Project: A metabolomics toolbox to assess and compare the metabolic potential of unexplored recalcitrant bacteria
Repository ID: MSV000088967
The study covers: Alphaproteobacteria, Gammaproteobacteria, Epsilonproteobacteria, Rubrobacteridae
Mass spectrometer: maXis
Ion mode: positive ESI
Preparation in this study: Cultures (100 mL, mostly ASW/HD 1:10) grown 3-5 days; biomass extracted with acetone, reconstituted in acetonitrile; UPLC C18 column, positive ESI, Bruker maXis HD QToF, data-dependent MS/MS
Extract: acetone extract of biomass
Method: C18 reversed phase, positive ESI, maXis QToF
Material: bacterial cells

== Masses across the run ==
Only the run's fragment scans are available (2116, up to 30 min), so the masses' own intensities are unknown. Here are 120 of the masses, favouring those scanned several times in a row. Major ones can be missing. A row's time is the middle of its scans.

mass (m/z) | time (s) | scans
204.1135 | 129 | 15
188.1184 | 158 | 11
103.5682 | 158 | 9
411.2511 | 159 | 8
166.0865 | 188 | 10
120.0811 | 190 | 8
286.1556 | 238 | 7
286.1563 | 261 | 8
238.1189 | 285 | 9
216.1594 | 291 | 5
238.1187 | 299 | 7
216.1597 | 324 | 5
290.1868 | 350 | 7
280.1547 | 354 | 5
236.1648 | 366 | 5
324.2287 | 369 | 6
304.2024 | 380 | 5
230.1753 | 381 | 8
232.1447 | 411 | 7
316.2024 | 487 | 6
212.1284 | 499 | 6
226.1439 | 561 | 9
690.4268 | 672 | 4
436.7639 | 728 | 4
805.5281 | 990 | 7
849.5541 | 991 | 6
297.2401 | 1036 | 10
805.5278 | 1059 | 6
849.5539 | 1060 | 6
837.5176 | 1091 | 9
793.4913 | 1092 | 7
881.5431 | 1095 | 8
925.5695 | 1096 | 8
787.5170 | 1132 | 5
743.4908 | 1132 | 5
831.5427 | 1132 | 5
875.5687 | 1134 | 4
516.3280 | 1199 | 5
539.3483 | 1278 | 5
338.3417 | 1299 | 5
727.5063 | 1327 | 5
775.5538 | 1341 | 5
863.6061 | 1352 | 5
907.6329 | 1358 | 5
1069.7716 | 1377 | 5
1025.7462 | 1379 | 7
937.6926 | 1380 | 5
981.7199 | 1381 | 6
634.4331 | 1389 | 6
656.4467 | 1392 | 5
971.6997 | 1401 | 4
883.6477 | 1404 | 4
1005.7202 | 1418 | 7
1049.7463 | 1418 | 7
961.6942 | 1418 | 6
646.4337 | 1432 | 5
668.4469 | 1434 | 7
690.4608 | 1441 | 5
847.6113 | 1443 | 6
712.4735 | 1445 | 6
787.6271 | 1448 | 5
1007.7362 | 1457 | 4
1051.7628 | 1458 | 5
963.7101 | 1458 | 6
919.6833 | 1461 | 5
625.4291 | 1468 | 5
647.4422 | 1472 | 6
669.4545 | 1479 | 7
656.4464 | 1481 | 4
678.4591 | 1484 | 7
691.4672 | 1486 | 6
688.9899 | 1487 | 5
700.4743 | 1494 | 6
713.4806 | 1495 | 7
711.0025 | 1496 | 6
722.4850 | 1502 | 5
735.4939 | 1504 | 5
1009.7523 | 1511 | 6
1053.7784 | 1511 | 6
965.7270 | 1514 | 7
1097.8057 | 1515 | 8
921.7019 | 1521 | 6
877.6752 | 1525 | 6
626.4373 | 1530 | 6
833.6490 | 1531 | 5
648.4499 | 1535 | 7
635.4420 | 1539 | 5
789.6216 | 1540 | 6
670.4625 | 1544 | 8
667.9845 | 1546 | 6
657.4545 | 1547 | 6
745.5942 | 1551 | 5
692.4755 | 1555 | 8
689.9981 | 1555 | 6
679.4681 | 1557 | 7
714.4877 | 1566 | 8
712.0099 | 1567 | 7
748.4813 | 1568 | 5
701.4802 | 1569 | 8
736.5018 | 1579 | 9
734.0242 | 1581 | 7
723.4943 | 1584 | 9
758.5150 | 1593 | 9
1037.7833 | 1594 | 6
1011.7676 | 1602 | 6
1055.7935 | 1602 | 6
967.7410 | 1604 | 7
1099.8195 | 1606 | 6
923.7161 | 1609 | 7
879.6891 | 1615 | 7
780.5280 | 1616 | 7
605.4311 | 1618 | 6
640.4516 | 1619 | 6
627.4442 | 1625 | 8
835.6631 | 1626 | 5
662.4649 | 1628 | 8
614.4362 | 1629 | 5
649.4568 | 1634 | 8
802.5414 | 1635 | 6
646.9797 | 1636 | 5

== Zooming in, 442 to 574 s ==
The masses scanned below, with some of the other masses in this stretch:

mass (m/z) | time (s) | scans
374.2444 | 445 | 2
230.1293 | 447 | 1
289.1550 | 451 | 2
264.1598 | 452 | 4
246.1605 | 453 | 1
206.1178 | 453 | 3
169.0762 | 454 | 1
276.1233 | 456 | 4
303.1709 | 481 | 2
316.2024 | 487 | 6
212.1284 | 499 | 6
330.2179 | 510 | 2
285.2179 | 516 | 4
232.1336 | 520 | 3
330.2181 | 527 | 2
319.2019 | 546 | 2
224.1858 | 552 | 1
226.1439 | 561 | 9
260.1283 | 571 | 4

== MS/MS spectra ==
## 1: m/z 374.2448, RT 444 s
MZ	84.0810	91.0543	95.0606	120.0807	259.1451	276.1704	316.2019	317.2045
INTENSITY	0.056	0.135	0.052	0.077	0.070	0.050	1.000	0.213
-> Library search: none. Tentative formulas, best first: C21H32N3O3+ 0.17. Small ions: 120.0807 C8H10N+, 95.0606 C5H7N2+, 91.0543 C7H7+, 84.0810 C5H10N+.

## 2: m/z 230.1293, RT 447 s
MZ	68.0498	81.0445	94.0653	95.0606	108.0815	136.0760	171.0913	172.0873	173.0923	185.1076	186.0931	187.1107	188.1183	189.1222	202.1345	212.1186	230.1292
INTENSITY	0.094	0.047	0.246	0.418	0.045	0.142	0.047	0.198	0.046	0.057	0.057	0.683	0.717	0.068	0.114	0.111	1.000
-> Ion C13H16N3O+, likely [M+H]+ of C13H15N3O; structure open. Estimated probability 0.89.
Fragment ions:
  68.0498 C4H6N+
  81.0445 C4H5N2+
  94.0653 C6H8N+
  95.0606 C5H7N2+
  108.0815 C7H10N+
  136.0760 C8H10NO+ (C5H6N2 lost)
  171.0913 C11H11N2+ (C2H5NO lost)
  172.0873 C10H10N3+ (C3H6O lost)
  185.1076 C12H13N2+ (CH3NO lost)
  187.1107 C11H13N3+•
  188.1183 C11H14N3+ (C2H2O lost)
  202.1345 C12H16N3+ (CO lost)
  212.1186 C13H14N3+ (H2O lost)
  230.1292 precursor

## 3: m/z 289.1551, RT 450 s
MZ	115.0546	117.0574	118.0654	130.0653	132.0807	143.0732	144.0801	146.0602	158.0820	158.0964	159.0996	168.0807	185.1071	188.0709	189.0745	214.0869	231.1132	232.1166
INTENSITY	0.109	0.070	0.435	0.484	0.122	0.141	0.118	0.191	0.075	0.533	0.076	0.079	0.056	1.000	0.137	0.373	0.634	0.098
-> Level 3: C16H20N2O3 | [M+H]+ | CC(=O)CC(C)NC(Cc1c[nH]c2ccccc12)C(=O)O or isomer.
Fragment ions:
  118.0654 C8H8N+
  130.0653 C9H8N+
  132.0807 C9H10N+
  143.0732 C10H9N+•
  144.0801 C10H10N+
  146.0602 C9H8NO+
  158.0964 C11H12N+
  168.0807 C12H10N+
  185.1071 C12H13N2+
  188.0709 C11H10NO2+
  214.0869 C13H12NO2+ (C3H9NO lost)
  231.1132 C13H15N2O2+ (C3H6O lost)

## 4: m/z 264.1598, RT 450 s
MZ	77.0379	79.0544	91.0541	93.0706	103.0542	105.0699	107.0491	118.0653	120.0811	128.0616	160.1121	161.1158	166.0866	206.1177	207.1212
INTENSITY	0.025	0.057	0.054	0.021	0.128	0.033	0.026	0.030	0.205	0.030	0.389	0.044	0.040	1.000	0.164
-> Ion formula C15H22NO3+; adduct and structure open. Estimated probability 0.99. Class: Carboxylic acids and derivatives.
Fragment ions:
  79.0544 C6H7+
  91.0541 C7H7+
  103.0542 C8H7+
  120.0811 C8H10N+
  160.1121 C11H14N+
  166.0866 C9H12NO2+ (C6H10O lost)
  206.1177 C12H16NO2+ (C3H6O lost)

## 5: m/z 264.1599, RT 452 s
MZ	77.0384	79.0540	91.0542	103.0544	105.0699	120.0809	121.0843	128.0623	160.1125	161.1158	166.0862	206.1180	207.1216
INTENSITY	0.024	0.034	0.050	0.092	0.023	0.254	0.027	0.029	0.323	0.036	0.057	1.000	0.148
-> Ion formula C15H22NO3+; adduct and structure open. Estimated probability 0.99. Class: Carboxylic acids and derivatives.
Fragment ions:
  91.0542 C7H7+
  103.0544 C8H7+
  120.0809 C8H10N+
  160.1125 C11H14N+
  166.0862 C9H12NO2+ (C6H10O lost)
  206.1180 C12H16NO2+ (C3H6O lost)

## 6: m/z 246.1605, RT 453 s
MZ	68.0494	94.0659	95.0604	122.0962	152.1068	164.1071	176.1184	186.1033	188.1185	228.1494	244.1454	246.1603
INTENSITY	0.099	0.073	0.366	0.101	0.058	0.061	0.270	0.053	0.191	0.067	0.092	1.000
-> Best ion formula, uncertain: C14H20N3O+. Estimated probability 0.86.
Fragment ions:
  68.0494 C4H6N+
  94.0659 C6H8N+
  95.0604 C5H7N2+
  122.0962 C8H12N+
  152.1068 C9H14NO+ (C5H6N2 lost)
  164.1071 C10H14NO+ (C4H6N2 lost)
  176.1184 C10H14N3+ (C4H6O lost)
  186.1033 C11H12N3+ (C3H8O lost)
  188.1185 C11H14N3+ (C3H6O lost)
  228.1494 C14H18N3+ (H2O lost)
  246.1603 precursor

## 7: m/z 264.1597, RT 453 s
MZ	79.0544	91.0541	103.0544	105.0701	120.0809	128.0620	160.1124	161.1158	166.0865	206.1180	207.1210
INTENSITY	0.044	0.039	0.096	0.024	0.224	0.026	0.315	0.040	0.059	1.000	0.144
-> Ion formula C15H22NO3+; adduct and structure open. Estimated probability 0.99. Class: Carboxylic acids and derivatives.
Fragment ions:
  79.0544 C6H7+
  103.0544 C8H7+
  120.0809 C8H10N+
  160.1124 C11H14N+
  166.0865 C9H12NO2+ (C6H10O lost)
  206.1180 C12H16NO2+ (C3H6O lost)

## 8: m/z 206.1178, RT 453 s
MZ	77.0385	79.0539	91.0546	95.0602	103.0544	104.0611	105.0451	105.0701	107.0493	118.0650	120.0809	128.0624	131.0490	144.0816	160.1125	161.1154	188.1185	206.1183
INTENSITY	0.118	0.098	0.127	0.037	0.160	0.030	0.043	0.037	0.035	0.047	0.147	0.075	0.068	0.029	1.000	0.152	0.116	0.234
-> Ion formula C12H16NO2+; adduct and structure open. Estimated probability 1.00. Class: Carboxylic acids and derivatives.
Fragment ions:
  77.0385 C6H5+
  79.0539 C6H7+
  91.0546 C7H7+
  103.0544 C8H7+
  118.0650 C8H8N+ (C4H8O2 lost)
  120.0809 C8H10N+ (C4H6O2 lost)
  131.0490 C9H7O+ (C3H9NO lost)
  160.1125 C11H14N+ (CH2O2 lost)
  206.1183 precursor

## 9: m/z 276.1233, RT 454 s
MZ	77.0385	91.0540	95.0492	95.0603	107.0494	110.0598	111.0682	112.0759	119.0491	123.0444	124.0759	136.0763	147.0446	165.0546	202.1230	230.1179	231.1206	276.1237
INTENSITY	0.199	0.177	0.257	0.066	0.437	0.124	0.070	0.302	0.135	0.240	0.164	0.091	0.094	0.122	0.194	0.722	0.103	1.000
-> Ion C15H18NO4+, likely [M+H]+ of C15H17NO4; structure open. Estimated probability 0.83. Class: Carboxylic acids and derivatives.
Fragment ions:
  77.0385 C6H5+
  91.0540 C7H7+
  95.0492 C6H7O+
  107.0494 C7H7O+
  110.0598 C6H8NO+
  112.0759 C6H10NO+
  119.0491 C8H7O+
  123.0444 C7H7O2+
  124.0759 C7H10NO+
  136.0763 C8H10NO+
  147.0446 C9H7O2+
  165.0546 C9H9O3+
  202.1230 C13H16NO+ (C2H2O3 lost)
  230.1179 C14H16NO2+ (CH2O2 lost)
  276.1237 precursor

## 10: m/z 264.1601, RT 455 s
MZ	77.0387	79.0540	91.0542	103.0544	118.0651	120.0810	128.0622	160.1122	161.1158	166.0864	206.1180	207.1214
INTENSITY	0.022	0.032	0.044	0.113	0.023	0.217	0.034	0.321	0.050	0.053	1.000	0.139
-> Ion C15H22NO3+, likely [M+H]+ of C15H21NO3; structure open. Estimated probability 0.99. Class: Carboxylic acids and derivatives.
Fragment ions:
  91.0542 C7H7+
  103.0544 C8H7+
  120.0810 C8H10N+
  160.1122 C11H14N+
  166.0864 C9H12NO2+ (C6H10O lost)
  206.1180 C12H16NO2+ (C3H6O lost)
Chance of each structure for C15H21NO3 [M+H]+:
  CC(=O)CC(C)(C)NC(Cc1ccccc1)C(=O)O (in silico), p=11%
  not listed, p=89%

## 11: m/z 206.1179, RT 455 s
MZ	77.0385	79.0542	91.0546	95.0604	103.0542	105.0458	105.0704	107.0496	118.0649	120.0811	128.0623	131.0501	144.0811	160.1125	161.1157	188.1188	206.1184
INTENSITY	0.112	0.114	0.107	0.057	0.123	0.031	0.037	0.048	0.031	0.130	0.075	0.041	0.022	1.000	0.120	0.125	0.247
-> Ion formula C12H16NO2+; adduct and structure open. Estimated probability 1.00. Class: Carboxylic acids and derivatives.
Fragment ions:
  77.0385 C6H5+
  79.0542 C6H7+
  91.0546 C7H7+
  103.0542 C8H7+
  107.0496 C7H7O+ (C5H9NO lost)
  120.0811 C8H10N+ (C4H6O2 lost)
  131.0501 C9H7O+ (C3H9NO lost)
  160.1125 C11H14N+ (CH2O2 lost)
  206.1184 precursor

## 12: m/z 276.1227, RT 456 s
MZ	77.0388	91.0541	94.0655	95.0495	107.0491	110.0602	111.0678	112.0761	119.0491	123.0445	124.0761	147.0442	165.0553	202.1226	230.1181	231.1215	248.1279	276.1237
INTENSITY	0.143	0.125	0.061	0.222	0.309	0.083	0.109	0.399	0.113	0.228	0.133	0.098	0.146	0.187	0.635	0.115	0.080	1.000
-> Ion C15H18NO4+, likely [M+H]+ of C15H17NO4; structure open. Estimated probability 0.83. Class: Carboxylic acids and derivatives.
Fragment ions:
  77.0388 C6H5+
  91.0541 C7H7+
  94.0655 C6H8N+
  95.0495 C6H7O+
  107.0491 C7H7O+
  110.0602 C6H8NO+
  112.0761 C6H10NO+
  119.0491 C8H7O+
  123.0445 C7H7O2+
  124.0761 C7H10NO+
  147.0442 C9H7O2+
  165.0553 C9H9O3+
  202.1226 C13H16NO+ (C2H2O3 lost)
  230.1181 C14H16NO2+ (CH2O2 lost)
  248.1279 C14H18NO3+ (CO lost)
  276.1237 precursor

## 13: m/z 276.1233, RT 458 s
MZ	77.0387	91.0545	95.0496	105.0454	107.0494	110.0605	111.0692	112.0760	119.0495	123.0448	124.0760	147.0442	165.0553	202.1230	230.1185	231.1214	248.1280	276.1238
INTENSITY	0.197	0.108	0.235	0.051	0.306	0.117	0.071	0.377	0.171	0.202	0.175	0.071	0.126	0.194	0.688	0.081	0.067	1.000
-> Ion C15H18NO4+, likely [M+H]+ of C15H17NO4; structure open. Estimated probability 0.83. Class: Carboxylic acids and derivatives.
Fragment ions:
  77.0387 C6H5+
  91.0545 C7H7+
  95.0496 C6H7O+
  107.0494 C7H7O+
  110.0605 C6H8NO+
  112.0760 C6H10NO+
  119.0495 C8H7O+
  123.0448 C7H7O2+
  124.0760 C7H10NO+
  147.0442 C9H7O2+
  165.0553 C9H9O3+
  202.1230 C13H16NO+ (C2H2O3 lost)
  230.1185 C14H16NO2+ (CH2O2 lost)
  248.1280 C14H18NO3+ (CO lost)
  276.1238 precursor

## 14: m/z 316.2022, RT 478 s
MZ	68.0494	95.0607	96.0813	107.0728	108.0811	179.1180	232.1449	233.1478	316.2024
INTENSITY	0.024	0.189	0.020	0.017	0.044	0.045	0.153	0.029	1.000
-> Best ion formula, uncertain: C18H26N3O2+. Estimated probability 0.70.
Fragment ions:
  68.0494 C4H6N+
  95.0607 C5H7N2+
  96.0813 C6H10N+
  108.0811 C7H10N+
  179.1180 C10H15N2O+
  232.1449 C13H18N3O+ (C5H8O lost)
  316.2024 precursor

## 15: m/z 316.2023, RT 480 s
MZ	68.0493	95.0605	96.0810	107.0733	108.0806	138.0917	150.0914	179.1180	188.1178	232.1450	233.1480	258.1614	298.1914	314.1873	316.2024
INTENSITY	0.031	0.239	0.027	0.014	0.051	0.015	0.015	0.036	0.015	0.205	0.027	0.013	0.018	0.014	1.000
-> Best ion formula, uncertain: C18H26N3O2+. Estimated probability 0.70.
Fragment ions:
  68.0493 C4H6N+
  95.0605 C5H7N2+
  96.0810 C6H10N+
  108.0806 C7H10N+
  138.0917 C8H12NO+
  150.0914 C9H12NO+
  179.1180 C10H15N2O+
  188.1178 C11H14N3+
  232.1450 C13H18N3O+ (C5H8O lost)
  298.1914 C18H24N3O+ (H2O lost)
  316.2024 precursor

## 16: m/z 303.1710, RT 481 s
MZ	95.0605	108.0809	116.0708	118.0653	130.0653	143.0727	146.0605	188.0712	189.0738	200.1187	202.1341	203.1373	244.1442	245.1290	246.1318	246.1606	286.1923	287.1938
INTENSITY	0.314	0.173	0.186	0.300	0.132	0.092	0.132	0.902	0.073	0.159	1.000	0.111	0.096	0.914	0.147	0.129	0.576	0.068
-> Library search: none. No confident formula. Small ions: 130.0653 C9H8N+, 118.0653 C8H8N+, 116.0708 C5H10NO2+, 108.0809 C7H10N+, 95.0605 C5H7N2+.

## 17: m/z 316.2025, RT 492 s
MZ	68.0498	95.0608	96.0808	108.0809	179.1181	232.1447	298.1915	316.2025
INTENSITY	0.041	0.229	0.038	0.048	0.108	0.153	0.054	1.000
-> Best ion formula, uncertain: C18H26N3O2+. Estimated probability 0.70.
Fragment ions:
  68.0498 C4H6N+
  95.0608 C5H7N2+
  96.0808 C6H10N+
  108.0809 C7H10N+
  179.1181 C10H15N2O+
  232.1447 C13H18N3O+ (C5H8O lost)
  298.1915 C18H24N3O+ (H2O lost)
  316.2025 precursor

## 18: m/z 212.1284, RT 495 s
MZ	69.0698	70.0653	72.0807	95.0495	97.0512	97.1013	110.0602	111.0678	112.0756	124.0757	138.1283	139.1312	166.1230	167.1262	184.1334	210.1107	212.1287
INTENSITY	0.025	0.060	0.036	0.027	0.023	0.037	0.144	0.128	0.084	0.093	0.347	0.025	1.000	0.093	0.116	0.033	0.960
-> Ion C11H18NO3+, likely [M+H]+ of C11H17NO3; structure open. Estimated probability 0.78. Class: Carboxylic acids and derivatives.
Fragment ions:
  70.0653 C4H8N+
  110.0602 C6H8NO+
  112.0756 C6H10NO+
  124.0757 C7H10NO+ (C4H8O2 lost)
  138.1283 C9H16N+ (C2H2O3 lost)
  166.1230 C10H16NO+ (CH2O2 lost)
  184.1334 C10H18NO2+ (CO lost)
  212.1287 precursor

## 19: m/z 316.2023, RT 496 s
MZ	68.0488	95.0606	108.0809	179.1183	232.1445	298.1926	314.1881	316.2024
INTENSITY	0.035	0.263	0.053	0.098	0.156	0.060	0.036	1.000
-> Best ion formula, uncertain: C18H26N3O2+. Estimated probability 0.70.
Fragment ions:
  68.0488 C4H6N+
  95.0606 C5H7N2+
  108.0809 C7H10N+
  179.1183 C10H15N2O+
  232.1445 C13H18N3O+ (C5H8O lost)
  298.1926 C18H24N3O+ (H2O lost)
  316.2024 precursor

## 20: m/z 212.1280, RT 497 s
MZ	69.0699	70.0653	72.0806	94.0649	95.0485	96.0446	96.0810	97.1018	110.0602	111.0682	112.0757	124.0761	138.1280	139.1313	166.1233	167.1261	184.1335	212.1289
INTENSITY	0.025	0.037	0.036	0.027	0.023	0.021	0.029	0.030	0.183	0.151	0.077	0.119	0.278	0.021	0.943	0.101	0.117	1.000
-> Ion C11H18NO3+, likely [M+H]+ of C11H17NO3; structure open. Estimated probability 0.78. Class: Carboxylic acids and derivatives.
Fragment ions:
  110.0602 C6H8NO+
  112.0757 C6H10NO+
  124.0761 C7H10NO+ (C4H8O2 lost)
  138.1280 C9H16N+ (C2H2O3 lost)
  166.1233 C10H16NO+ (CH2O2 lost)
  184.1335 C10H18NO2+ (CO lost)
  212.1289 precursor

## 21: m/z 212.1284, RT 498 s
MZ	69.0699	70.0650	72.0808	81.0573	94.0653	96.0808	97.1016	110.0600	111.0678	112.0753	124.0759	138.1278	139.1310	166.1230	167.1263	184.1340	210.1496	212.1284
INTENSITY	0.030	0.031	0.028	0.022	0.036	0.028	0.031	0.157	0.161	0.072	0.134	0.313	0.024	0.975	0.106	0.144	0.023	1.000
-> Ion C11H18NO3+, likely [M+H]+ of C11H17NO3; structure open. Estimated probability 0.78. Class: Carboxylic acids and derivatives.
Fragment ions:
  110.0600 C6H8NO+
  112.0753 C6H10NO+
  124.0759 C7H10NO+ (C4H8O2 lost)
  138.1278 C9H16N+ (C2H2O3 lost)
  166.1230 C10H16NO+ (CH2O2 lost)
  184.1340 C10H18NO2+ (CO lost)
  212.1284 precursor

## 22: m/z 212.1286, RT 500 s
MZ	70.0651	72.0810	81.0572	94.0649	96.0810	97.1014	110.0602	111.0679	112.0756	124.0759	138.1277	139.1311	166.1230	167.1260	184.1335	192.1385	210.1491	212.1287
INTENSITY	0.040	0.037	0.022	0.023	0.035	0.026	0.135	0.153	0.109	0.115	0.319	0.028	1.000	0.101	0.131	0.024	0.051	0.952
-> Ion C11H18NO3+, likely [M+H]+ of C11H17NO3; structure open. Estimated probability 0.78. Class: Carboxylic acids and derivatives.
Fragment ions:
  70.0651 C4H8N+
  110.0602 C6H8NO+
  112.0756 C6H10NO+
  124.0759 C7H10NO+ (C4H8O2 lost)
  138.1277 C9H16N+ (C2H2O3 lost)
  166.1230 C10H16NO+ (CH2O2 lost)
  184.1335 C10H18NO2+ (CO lost)
  212.1287 precursor

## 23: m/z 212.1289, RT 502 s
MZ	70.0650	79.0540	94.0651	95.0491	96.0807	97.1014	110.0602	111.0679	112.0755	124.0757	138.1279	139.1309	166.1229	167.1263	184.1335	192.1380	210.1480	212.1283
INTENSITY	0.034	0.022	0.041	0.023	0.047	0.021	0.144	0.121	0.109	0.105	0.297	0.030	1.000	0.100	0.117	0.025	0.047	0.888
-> Ion C11H18NO3+, likely [M+H]+ of C11H17NO3; structure open. Estimated probability 0.78. Class: Carboxylic acids and derivatives.
Fragment ions:
  94.0651 C6H8N+
  96.0807 C6H10N+
  110.0602 C6H8NO+
  112.0755 C6H10NO+
  124.0757 C7H10NO+ (C4H8O2 lost)
  138.1279 C9H16N+ (C2H2O3 lost)
  166.1229 C10H16NO+ (CH2O2 lost)
  184.1335 C10H18NO2+ (CO lost)
  212.1283 precursor

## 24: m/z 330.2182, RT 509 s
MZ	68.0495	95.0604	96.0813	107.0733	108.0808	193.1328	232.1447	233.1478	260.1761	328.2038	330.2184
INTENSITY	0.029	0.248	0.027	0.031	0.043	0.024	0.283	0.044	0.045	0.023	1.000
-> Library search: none. Tentative formulas, best first: C19H28N3O2+ 0.69. Top candidate: [M+H]+ of C19H27N3O2. Under C19H28N3O2+: fragments: 260.1761 C15H22N3O+, 232.1447 C13H18N3O+, 193.1328 C11H17N2O+, 108.0808 C7H10N+, 96.0813 C6H10N+, 95.0604 C5H7N2+, 68.0495 C4H6N+.

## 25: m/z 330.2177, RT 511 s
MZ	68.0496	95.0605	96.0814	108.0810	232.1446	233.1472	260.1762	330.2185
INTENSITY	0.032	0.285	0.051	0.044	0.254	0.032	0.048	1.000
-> C19H28N3O2+ fits the precursor's mass; [M+H]+ of C19H27N3O2. Structure not assigned.
Fragment ions:
  68.0496 C4H6N+
  95.0605 C5H7N2+
  96.0814 C6H10N+
  108.0810 C7H10N+
  232.1446 C13H18N3O+ (C6H10O lost)
  260.1762 C15H22N3O+ (C4H6O lost)
  330.2185 precursor

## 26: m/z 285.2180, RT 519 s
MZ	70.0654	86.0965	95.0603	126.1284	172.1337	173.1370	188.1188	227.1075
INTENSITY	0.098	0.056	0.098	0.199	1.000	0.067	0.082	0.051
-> Ion C15H29N2O3+, likely [M+H]+ of C15H28N2O3; structure open. Estimated probability 0.92. Class: Carboxylic acids and derivatives.
Fragment ions:
  70.0654 C4H8N+
  86.0965 C5H12N+
  95.0603 C5H7N2+
  126.1284 C8H16N+
  172.1337 C9H18NO2+

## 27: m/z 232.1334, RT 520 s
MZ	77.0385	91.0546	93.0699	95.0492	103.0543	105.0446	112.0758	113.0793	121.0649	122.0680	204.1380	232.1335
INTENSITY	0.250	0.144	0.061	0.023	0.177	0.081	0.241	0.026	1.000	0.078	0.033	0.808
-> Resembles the [M+H-H2O]+ spectrum of FA 8:2;O amide of tyramine (m/z 258.1489); the precursor differs by -C2H2. Ion formula C14H18NO2+. The formula is firmer than the structure.
Fragment ions:
  77.0385 C6H5+
  91.0546 C7H7+
  93.0699 C7H9+
  95.0492 C6H7O+
  103.0543 C8H7+
  112.0758 C6H10NO+
  121.0649 C8H9O+
  232.1335 precursor

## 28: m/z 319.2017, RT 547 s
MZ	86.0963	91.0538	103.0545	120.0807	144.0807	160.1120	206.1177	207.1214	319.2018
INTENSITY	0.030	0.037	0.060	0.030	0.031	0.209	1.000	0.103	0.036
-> Ion C18H27N2O3+, likely [M+H]+ of C18H26N2O3; structure open. Estimated probability 0.90. Class: Carboxylic acids and derivatives.
Fragment ions:
  103.0545 C8H7+
  160.1120 C11H14N+
  206.1177 C12H16NO2+
  319.2018 precursor
Chance of each structure for C18H26N2O3 [M+H]+:
  CC(C)CC1NC(C)(C)N(C(Cc2ccccc2)C(=O)O)C1=O (in silico), p=10%
  not listed, p=90%

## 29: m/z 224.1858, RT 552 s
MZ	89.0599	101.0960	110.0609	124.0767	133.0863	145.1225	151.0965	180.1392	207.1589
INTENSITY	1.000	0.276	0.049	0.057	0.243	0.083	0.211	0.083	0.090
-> Best structure, with high confidence: Triethylene glycol monobutyl ether, CCCCOCCOCCOCCO (C10H22O4, [M+NH4]+). Estimated probability 0.94. Class: Organooxygen compounds.
Fragment ions:
  89.0599 C4H9O2+ (*CCOCCO)
  101.0960 C6H13O+ (*CCOCCCC)
  145.1225 C8H17O2+ (*CCOCCOCCCC)
  151.0965 C6H15O4+ (*OCCOCCOCCO)
  207.1589 C10H23O4+ (NH3 lost)
Chance of each structure for C10H22O4 [M+NH4]+:
  Triethylene glycol monobutyl ether, CCCCOCCOCCOCCO, p=94%
  not listed, p=6%

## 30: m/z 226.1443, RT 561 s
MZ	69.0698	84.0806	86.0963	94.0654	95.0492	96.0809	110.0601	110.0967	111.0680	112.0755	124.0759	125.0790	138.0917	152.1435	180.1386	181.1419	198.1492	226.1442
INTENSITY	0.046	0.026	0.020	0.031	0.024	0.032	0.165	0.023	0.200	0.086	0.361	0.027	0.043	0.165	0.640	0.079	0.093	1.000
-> Ion C12H20NO3+, likely [M+H]+ of C12H19NO3; structure open. Estimated probability 0.95. Class: Carboxylic acids and derivatives.
Fragment ions:
  69.0698 C5H9+
  94.0654 C6H8N+
  96.0809 C6H10N+
  110.0601 C6H8NO+
  112.0755 C6H10NO+
  124.0759 C7H10NO+
  138.0917 C8H12NO+ (C4H8O2 lost)
  152.1435 C10H18N+ (C2H2O3 lost)
  180.1386 C11H18NO+ (CH2O2 lost)
  198.1492 C11H20NO2+ (CO lost)
  226.1442 precursor

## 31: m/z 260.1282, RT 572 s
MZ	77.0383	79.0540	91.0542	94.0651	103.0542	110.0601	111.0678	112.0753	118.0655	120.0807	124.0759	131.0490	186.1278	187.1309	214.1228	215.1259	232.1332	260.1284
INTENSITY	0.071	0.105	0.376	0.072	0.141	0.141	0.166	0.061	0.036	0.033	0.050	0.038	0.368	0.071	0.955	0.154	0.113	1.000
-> Ion C15H18NO3+, likely [M+H]+ of C15H17NO3; structure open. Estimated probability 0.82. Class: Carboxylic acids and derivatives.
Fragment ions:
  77.0383 C6H5+
  79.0540 C6H7+
  91.0542 C7H7+
  94.0651 C6H8N+
  103.0542 C8H7+
  110.0601 C6H8NO+
  112.0753 C6H10NO+
  124.0759 C7H10NO+
  186.1278 C13H16N+ (C2H2O3 lost)
  214.1228 C14H16NO+ (CH2O2 lost)
  232.1332 C14H18NO2+ (CO lost)
  260.1284 precursor

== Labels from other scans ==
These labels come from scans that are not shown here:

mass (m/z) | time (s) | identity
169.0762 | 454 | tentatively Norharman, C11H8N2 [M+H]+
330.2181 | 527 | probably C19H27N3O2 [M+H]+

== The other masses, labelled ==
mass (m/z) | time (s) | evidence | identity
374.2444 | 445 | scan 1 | unlabelled
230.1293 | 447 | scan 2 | probably C13H15N3O [M+H]+
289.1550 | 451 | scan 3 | tentatively CC(=O)CC(C)NC(Cc1c[nH]c2ccccc12)C(=O)O or an isomer, C16H20N2O3 [M+H]+
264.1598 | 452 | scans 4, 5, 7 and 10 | probably C15H21NO3 [M+H]+
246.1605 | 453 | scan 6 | tentatively C14H20N3O+
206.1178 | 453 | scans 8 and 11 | C12H16NO2+
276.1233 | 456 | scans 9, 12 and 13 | probably C15H17NO4 [M+H]+
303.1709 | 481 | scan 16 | unlabelled
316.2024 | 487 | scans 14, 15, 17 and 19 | tentatively C18H26N3O2+
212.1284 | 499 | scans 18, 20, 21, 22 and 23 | probably C11H17NO3 [M+H]+
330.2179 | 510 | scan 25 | probably C19H27N3O2 [M+H]+
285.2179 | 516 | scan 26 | probably C15H28N2O3 [M+H]+
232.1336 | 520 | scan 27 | C14H18NO2+
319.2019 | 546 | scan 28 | probably C18H26N2O3 [M+H]+
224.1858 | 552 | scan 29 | Triethylene glycol monobutyl ether, C10H22O4 [M+NH4]+, usually a lab contaminant
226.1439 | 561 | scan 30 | probably C12H19NO3 [M+H]+
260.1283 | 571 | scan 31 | probably C15H17NO3 [M+H]+